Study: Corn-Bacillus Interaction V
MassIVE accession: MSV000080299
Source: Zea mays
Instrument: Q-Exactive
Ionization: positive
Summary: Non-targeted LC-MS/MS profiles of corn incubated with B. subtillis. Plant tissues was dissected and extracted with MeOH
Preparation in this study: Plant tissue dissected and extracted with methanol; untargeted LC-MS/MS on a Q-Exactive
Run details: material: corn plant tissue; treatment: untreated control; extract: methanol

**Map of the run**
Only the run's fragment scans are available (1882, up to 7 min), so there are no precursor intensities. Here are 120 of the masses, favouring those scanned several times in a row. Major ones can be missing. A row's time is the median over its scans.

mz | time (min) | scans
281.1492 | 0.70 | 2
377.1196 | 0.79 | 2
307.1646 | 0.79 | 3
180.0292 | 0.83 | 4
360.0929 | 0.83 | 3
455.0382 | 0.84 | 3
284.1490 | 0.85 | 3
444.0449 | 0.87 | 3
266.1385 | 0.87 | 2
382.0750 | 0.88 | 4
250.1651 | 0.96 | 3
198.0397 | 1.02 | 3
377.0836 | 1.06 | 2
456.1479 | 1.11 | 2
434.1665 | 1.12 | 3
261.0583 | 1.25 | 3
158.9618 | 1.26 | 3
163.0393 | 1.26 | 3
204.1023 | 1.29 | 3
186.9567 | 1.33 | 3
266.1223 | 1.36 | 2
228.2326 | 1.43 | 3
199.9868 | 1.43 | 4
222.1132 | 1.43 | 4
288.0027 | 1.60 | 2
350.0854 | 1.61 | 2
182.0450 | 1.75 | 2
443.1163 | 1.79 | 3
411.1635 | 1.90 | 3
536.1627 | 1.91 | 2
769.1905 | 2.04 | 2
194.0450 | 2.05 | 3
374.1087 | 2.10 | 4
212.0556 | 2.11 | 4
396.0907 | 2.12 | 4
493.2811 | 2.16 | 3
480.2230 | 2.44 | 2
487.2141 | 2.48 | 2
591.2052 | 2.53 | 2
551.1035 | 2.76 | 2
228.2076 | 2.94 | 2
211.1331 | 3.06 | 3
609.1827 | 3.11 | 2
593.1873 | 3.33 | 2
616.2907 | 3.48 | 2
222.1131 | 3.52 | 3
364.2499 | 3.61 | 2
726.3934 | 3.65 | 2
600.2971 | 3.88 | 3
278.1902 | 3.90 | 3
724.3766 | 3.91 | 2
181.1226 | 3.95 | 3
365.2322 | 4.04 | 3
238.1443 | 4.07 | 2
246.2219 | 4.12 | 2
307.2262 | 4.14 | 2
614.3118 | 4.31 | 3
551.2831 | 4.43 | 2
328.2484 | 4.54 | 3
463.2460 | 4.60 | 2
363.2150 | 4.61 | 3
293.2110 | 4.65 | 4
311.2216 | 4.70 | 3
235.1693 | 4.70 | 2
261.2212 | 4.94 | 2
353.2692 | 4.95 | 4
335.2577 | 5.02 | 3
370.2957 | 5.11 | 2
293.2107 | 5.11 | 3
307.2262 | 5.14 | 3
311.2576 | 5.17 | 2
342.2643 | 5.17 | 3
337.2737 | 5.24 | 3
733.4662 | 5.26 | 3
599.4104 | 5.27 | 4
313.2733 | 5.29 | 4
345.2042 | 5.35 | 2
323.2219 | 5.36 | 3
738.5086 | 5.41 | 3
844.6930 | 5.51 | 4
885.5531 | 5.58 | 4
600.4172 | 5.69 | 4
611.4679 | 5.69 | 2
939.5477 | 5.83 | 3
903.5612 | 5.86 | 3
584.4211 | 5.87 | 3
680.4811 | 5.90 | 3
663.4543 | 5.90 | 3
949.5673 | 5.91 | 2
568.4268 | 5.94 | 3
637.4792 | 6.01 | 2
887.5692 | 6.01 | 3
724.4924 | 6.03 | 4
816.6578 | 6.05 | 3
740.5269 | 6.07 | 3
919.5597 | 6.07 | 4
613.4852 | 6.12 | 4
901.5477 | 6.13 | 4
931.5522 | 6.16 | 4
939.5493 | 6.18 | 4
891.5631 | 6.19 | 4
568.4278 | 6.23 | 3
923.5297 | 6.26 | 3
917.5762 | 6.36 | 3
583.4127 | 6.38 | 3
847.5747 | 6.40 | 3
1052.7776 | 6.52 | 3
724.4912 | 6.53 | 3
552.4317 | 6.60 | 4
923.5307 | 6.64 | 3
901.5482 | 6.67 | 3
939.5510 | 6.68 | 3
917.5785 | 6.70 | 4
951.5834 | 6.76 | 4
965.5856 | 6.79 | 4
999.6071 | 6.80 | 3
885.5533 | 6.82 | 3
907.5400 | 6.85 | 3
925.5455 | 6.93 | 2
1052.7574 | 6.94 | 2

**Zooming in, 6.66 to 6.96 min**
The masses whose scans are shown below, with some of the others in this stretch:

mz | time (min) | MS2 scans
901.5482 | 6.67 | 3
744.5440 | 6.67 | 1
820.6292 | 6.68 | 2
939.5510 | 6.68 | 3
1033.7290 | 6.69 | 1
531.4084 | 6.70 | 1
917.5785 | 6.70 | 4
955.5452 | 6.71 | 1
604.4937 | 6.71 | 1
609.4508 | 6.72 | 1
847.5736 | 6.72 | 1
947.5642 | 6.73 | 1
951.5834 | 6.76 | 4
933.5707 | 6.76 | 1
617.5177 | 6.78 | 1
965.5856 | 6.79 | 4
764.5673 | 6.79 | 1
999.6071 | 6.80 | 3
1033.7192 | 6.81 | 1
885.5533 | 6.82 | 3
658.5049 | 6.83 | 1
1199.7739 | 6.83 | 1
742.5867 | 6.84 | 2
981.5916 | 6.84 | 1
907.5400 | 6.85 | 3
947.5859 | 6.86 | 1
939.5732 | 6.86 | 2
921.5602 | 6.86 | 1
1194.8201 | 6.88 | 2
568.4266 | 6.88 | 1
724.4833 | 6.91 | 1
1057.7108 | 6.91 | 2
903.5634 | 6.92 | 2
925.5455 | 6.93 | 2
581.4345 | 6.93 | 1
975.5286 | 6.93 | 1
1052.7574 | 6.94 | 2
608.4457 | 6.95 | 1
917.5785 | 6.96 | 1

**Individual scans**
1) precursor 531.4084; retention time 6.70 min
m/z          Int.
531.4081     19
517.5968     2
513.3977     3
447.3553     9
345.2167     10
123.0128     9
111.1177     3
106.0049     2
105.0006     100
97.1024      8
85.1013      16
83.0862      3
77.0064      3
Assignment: Likely formula C30H58O5S ([M+H]+, ion C30H59O5S+). (p = 0.96). Likely class: Carboxylic acids and derivatives.
Chance of each structure for C30H58O5S [M+H]+:
Didodecyl 3,3'-sulphinylbispropionate, CCCCCCCCCCCCOC(=O)CC[S+]([O-])CCC(=O)OCCCCCCCCCCCC, p=0.44
CCCCCCCCCCCCOC(=O)CCSCCC(=O)OCCCCCCC(O)CCCCC, p=0.04
CCCCCCCCCCCCOC(=O)CCSCC(O)C(=O)OCCCCCCCCCCCC, p=0.03
CCCCCCCCCCCCOC(=O)CCSCCC(=O)OCCCCCCCCCCCCO (in silico), p=0.03
not listed, p=0.46
Annotated peaks:
85.1013 C6H13+
105.0006 C3H5O2S+
531.4081 C30H59O5S+ (precursor)

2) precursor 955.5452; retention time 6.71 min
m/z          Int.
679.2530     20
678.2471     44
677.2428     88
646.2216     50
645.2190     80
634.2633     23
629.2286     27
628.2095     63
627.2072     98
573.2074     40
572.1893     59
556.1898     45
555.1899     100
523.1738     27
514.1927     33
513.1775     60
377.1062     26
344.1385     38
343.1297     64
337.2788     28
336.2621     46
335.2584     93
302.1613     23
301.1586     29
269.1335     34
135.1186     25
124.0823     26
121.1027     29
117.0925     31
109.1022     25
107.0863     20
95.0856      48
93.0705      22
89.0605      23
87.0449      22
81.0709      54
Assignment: By mass alone: 107.0863 C8H11+, 95.0856 C7H11+, 93.0705 C7H9+, 89.0605 C4H9O2+, 87.0449 C4H7O2+. No formula scored well. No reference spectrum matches.

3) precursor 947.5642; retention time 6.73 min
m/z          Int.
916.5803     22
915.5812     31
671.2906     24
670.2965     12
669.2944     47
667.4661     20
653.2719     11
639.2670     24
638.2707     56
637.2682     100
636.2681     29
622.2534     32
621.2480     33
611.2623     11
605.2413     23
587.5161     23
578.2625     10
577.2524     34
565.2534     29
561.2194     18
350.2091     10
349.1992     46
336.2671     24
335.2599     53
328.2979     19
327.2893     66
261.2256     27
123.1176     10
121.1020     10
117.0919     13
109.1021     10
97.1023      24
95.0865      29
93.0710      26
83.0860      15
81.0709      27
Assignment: By mass alone: 123.1176 C9H15+, 121.1020 C9H13+, 83.0860 C6H11+. No formula scored well. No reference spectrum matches.

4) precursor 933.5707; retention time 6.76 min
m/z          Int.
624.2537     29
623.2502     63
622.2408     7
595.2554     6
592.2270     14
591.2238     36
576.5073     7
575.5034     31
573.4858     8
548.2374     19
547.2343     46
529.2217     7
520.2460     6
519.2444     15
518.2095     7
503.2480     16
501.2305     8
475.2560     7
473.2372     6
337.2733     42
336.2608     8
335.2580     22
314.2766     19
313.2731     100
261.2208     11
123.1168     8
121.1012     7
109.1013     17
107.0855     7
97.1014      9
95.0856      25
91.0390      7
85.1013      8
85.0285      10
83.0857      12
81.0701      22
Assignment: By mass alone: 123.1168 C9H15+, 121.1012 C9H13+, 109.1013 C8H13+, 107.0855 C8H11+, 97.1014 C7H13+, 95.0856 C7H11+, 91.0390 C3H7O3+, 85.1013 C6H13+, 85.0285 C4H5O2+, 83.0857 C6H11+, 81.0701 C6H9+. No formula scored well. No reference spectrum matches.

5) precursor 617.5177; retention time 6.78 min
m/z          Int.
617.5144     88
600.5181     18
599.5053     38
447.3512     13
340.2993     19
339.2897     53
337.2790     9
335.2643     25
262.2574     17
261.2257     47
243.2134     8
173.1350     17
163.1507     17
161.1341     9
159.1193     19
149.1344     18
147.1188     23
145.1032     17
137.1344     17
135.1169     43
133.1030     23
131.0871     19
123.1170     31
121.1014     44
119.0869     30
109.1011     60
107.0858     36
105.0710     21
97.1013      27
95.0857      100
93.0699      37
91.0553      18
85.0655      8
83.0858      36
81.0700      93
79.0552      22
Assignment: Best ion formula, uncertain: C39H69O5+. (p = 0.70).
Annotated peaks:
79.0552 C6H7+
81.0700 C6H9+
83.0858 C6H11+
85.0655 C5H9O+
91.0553 C7H7+
93.0699 C7H9+
95.0857 C7H11+
97.1013 C7H13+
107.0858 C8H11+
109.1011 C8H13+
121.1014 C9H13+
123.1170 C9H15+
135.1169 C10H15+
339.2897 C21H39O3+
599.5053 C39H67O4+ (H2O lost)
617.5144 C39H69O5+ (precursor)

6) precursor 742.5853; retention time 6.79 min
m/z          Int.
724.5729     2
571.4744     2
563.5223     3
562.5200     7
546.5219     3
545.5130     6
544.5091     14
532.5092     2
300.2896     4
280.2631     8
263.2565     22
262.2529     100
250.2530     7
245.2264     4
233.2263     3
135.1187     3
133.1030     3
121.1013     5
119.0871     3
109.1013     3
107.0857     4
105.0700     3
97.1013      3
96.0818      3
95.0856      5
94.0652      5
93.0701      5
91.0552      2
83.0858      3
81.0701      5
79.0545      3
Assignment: Lipid HexCer 36:2;O3 (C42H79NO9, [M+H]+); chains and positions are not fixed. (p = 0.97).
Annotated peaks:
81.0701 C6H9+
93.0701 C7H9+
94.0652 C6H8N+
95.0856 C7H11+
121.1013 C9H13+
250.2530 C17H32N+
262.2529 C18H32N+
280.2631 C18H34NO+
544.5091 C36H66NO2+
562.5200 C36H68NO3+

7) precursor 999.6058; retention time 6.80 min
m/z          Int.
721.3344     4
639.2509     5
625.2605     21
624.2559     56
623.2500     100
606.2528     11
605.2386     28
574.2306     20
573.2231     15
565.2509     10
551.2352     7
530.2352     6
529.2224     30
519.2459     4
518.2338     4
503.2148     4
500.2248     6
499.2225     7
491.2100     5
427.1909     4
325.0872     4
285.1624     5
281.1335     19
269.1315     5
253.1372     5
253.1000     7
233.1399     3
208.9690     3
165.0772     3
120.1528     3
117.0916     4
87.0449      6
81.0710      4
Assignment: Best ion formula, uncertain: C52H91N2O12S2+. A better scan would help confirm this. (p = 0.74).
Annotated peaks:
87.0449 C4H7O2+
253.1000 C12H17N2O2S+
253.1372 C13H21N2OS+
285.1624 C14H25N2O2S+
518.2338 C34H32NO4+
551.2352 C25H43O9S2+
565.2509 C26H45O9S2+
573.2231 C26H39NO11S+•
574.2306 C26H40NO11S+
606.2528 C28H46O10S2+•
623.2500 C31H43O11S+
624.2559 C30H44N2O8S2+•
639.2509 C28H47O12S2+

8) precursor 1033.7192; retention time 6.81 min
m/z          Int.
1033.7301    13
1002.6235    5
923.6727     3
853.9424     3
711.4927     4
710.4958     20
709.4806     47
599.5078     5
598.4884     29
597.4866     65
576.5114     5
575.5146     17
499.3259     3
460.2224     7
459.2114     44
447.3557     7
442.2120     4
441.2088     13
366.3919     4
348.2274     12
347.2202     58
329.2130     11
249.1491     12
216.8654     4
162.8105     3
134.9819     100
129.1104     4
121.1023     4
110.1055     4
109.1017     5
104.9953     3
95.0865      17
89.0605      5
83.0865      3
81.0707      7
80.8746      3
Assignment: By mass alone: 109.1017 C8H13+, 81.0707 C6H9+. No formula scored well. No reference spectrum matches.

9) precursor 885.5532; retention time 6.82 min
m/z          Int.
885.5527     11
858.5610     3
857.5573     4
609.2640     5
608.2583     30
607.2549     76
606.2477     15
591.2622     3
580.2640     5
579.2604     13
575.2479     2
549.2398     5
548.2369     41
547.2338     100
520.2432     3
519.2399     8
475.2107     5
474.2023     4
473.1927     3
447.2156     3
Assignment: Likely formula C55H72N4O6 ([M+H]+, ion C55H73N4O6+). (p = 0.89). Likely class: Tetrapyrroles and derivatives.
Annotated peaks:
519.2399 C32H31N4O3+
547.2338 C33H31N4O4+
579.2604 C34H35N4O5+
606.2477 C35H34N4O6+•
607.2549 C35H35N4O6+
885.5527 C55H73N4O6+ (precursor)

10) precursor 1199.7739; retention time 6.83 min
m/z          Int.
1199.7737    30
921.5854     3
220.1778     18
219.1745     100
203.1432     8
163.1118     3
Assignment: C73H108O12, seen as [M+Na]+; assigned to Antioxidant 1010, CC(C)(C)c1cc(CCC(=O)OCC(COC(=O)CCc2cc(C(C)(C)C)c(O)c(C(C)(C)C)c2)(COC(=O)CCc2cc(C(C)(C)C)c(O)c(C(C)(C)C)c2)COC(=O)CCc2cc(C(C)(C)C)c(O)c(C(C)(C)C)c2)cc(C(C)(C)C)c1O. (p = 0.96).
Chance of each structure for C73H108O12 [M+Na]+:
Antioxidant 1010, CC(C)(C)c1cc(CCC(=O)OCC(COC(=O)CCc2cc(C(C)(C)C)c(O)c(C(C)(C)C)c2)(COC(=O)CCc2cc(C(C)(C)C)c(O)c(C(C)(C)C)c2)COC(=O)CCc2cc(C(C)(C)C)c(O)c(C(C)(C)C)c2)cc(C(C)(C)C)c1O, p=0.96
not listed, p=0.04
Annotated peaks:
203.1432 C14H19O+
219.1745 C15H23O+ (piece *Cc1cc(C(C)(C)C)c(O)c(C(C)(C)C)c1)
1199.7737 C73H108NaO12+ (precursor)

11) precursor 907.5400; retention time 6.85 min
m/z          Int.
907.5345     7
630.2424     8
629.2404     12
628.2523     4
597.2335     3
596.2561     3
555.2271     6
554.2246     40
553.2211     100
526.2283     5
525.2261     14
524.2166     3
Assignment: Likely formula C55H72N4O6 ([M+Na]+, ion C55H72N4NaO6+). This ion alone may not settle the call. (p = 0.70).
Annotated peaks:
553.2211 C33H30N4NaO3+
907.5345 C55H72N4NaO6+ (precursor)

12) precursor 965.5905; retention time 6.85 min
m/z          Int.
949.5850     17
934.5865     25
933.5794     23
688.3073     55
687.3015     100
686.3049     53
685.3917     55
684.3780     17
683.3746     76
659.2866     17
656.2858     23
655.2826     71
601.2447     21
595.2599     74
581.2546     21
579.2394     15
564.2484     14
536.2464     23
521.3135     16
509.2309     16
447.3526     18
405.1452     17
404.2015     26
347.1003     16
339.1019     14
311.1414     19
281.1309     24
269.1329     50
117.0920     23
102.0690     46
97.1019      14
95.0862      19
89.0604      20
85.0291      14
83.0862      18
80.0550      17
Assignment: By mass alone: 97.1019 C7H13+, 95.0862 C7H11+, 89.0604 C4H9O2+, 85.0291 C4H5O2+, 83.0862 C6H11+. No formula scored well. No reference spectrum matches.

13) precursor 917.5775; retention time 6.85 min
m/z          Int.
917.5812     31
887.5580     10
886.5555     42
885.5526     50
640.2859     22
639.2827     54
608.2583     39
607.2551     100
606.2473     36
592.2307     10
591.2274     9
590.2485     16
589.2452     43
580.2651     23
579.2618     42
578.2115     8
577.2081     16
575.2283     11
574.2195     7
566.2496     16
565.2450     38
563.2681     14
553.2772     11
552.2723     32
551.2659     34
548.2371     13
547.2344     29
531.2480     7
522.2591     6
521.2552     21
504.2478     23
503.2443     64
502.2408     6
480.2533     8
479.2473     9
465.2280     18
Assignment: Precursor loses CH4O to 885.5526. No formula scored well. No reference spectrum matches.

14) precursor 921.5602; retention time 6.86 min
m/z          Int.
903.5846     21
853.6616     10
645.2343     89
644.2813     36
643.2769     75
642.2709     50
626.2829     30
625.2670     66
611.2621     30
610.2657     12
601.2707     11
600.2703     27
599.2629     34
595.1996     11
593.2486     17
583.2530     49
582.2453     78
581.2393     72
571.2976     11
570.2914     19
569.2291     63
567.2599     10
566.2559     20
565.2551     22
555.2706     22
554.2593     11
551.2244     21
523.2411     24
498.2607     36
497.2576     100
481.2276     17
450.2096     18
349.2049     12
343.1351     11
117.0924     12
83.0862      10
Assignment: By mass alone: 83.0862 C6H11+. No formula scored well. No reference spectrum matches.

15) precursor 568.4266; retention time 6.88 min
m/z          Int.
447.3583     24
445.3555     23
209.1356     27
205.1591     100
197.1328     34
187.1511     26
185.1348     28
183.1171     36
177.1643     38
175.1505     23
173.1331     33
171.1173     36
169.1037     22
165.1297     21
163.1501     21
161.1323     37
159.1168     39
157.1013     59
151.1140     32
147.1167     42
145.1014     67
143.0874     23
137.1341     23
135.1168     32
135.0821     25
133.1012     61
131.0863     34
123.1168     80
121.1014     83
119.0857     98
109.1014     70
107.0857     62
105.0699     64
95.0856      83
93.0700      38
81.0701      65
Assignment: By mass alone: 173.1331 C13H17+, 171.1173 C13H15+, 161.1323 C12H17+, 159.1168 C12H15+, 157.1013 C12H13+, 147.1167 C11H15+, 145.1014 C11H13+, 135.1168 C10H15+, 133.1012 C10H13+, 131.0863 C10H11+, 123.1168 C9H15+, 121.1014 C9H13+, 119.0857 C9H11+, 109.1014 C8H13+, 107.0857 C8H11+, 105.0699 C8H9+, 95.0856 C7H11+, 93.0700 C7H9+, 81.0701 C6H9+. Formula candidates: C38H54N3O+, score 0.29. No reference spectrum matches.

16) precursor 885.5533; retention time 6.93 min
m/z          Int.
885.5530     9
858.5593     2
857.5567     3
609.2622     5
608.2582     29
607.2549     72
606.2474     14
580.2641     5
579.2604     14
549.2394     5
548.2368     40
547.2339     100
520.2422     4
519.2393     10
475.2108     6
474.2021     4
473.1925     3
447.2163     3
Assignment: Likely formula C55H72N4O6 ([M+H]+, ion C55H73N4O6+). (p = 0.89). Likely class: Tetrapyrroles and derivatives.
Annotated peaks:
474.2021 C27H28N3O5+
475.2108 C29H31O6+
519.2393 C32H31N4O3+
547.2339 C33H31N4O4+
579.2604 C34H35N4O5+
606.2474 C35H34N4O6+•
607.2549 C35H35N4O6+
885.5530 C55H73N4O6+ (precursor)

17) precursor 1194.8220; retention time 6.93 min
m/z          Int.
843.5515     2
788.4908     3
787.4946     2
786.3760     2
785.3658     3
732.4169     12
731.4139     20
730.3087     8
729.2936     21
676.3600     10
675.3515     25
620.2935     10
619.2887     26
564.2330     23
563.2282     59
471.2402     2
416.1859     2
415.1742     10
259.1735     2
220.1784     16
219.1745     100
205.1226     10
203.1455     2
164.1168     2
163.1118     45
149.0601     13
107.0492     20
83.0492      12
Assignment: Elutes with scan 10, and together they fit one molecule, C73H108O12, as [M+Na]+ there and [M+NH4]+ here. Likely Antioxidant 1010, CC(C)(C)c1cc(CCC(=O)OCC(COC(=O)CCc2cc(C(C)(C)C)c(O)c(C(C)(C)C)c2)(COC(=O)CCc2cc(C(C)(C)C)c(O)c(C(C)(C)C)c2)COC(=O)CCc2cc(C(C)(C)C)c(O)c(C(C)(C)C)c2)cc(C(C)(C)C)c1O (C73H108O12, [M+NH4]+). (p = 0.83).
Chance of each structure for C73H108O12 [M+NH4]+:
Antioxidant 1010, CC(C)(C)c1cc(CCC(=O)OCC(COC(=O)CCc2cc(C(C)(C)C)c(O)c(C(C)(C)C)c2)(COC(=O)CCc2cc(C(C)(C)C)c(O)c(C(C)(C)C)c2)COC(=O)CCc2cc(C(C)(C)C)c(O)c(C(C)(C)C)c2)cc(C(C)(C)C)c1O, p=0.83
not listed, p=0.17
Annotated peaks:
83.0492 C5H7O+
107.0492 C7H7O+ hydroxybenzyl
149.0601 C9H9O2+
163.1118 C11H15O+
205.1226 C13H17O2+
219.1745 C15H23O+ (piece *Cc1cc(C(C)(C)C)c(O)c(C(C)(C)C)c1)
415.1742 C23H27O7+
675.3515 C40H51O9+
676.3600 C40H52O9+•
729.2936 C41H45O12+
731.4139 C44H59O9+

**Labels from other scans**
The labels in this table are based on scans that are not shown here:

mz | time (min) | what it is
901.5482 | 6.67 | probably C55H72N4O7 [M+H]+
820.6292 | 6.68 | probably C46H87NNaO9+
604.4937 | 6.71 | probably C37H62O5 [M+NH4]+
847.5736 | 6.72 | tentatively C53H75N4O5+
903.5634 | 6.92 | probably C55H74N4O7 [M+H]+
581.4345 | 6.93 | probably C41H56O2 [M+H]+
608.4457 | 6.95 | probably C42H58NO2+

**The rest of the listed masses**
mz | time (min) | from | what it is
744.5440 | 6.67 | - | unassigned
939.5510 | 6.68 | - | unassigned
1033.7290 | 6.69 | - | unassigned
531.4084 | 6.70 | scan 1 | probably C30H58O5S [M+H]+
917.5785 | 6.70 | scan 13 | unassigned
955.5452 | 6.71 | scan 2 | unassigned
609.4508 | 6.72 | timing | probably [M+Na]+ of the molecule that gives 604.4937 (C37H62O5)
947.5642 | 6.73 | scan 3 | unassigned
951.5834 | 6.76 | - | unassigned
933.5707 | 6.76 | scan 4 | unassigned
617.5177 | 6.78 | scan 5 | tentatively C39H69O5+
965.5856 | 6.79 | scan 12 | unassigned
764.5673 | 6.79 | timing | probably [M+Na]+ of the molecule that gives 742.5867 (HexCer 36:2;O3)
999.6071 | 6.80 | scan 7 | tentatively C52H91N2O12S2+
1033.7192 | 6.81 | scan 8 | unassigned
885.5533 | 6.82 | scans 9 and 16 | probably C55H72N4O6 [M+H]+
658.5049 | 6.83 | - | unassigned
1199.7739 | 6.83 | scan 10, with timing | probably [M+Na]+ of the molecule that gives 1194.8201 (likely Antioxidant 1010), usually a lab contaminant
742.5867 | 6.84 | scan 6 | HexCer 36:2;O3, C42H79NO9 [M+H]+
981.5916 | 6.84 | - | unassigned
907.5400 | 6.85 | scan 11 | probably C55H72N4O6 [M+Na]+
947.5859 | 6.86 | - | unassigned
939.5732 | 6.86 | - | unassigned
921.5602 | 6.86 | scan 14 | unassigned
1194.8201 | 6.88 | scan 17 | likely Antioxidant 1010, C73H108O12 [M+NH4]+, usually a lab contaminant
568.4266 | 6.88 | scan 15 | unassigned
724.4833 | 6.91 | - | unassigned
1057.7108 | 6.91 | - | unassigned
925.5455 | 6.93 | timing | probably [M+Na]+ of the molecule that gives 903.5634 (C55H74N4O7)
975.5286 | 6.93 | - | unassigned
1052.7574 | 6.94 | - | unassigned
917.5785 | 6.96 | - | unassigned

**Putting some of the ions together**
- At 6.71 min, 2 masses probably come from one molecule, C37H62O5: 604.4937 [M+NH4]+ and 609.4508 [M+Na]+.
- At 6.84 min, 2 masses probably come from one molecule, HexCer 36:2;O3 (C42H79NO9): 742.5867 [M+H]+ and 764.5673 [M+Na]+.
- At 6.88 min, 2 masses probably come from one molecule, likely Antioxidant 1010 (C73H108O12), usually a lab contaminant: 1194.8201 [M+NH4]+ and 1199.7739 [M+Na]+.
- At 6.92 min, 2 masses probably come from one molecule, C55H74N4O7: 903.5634 [M+H]+ and 925.5455 [M+Na]+.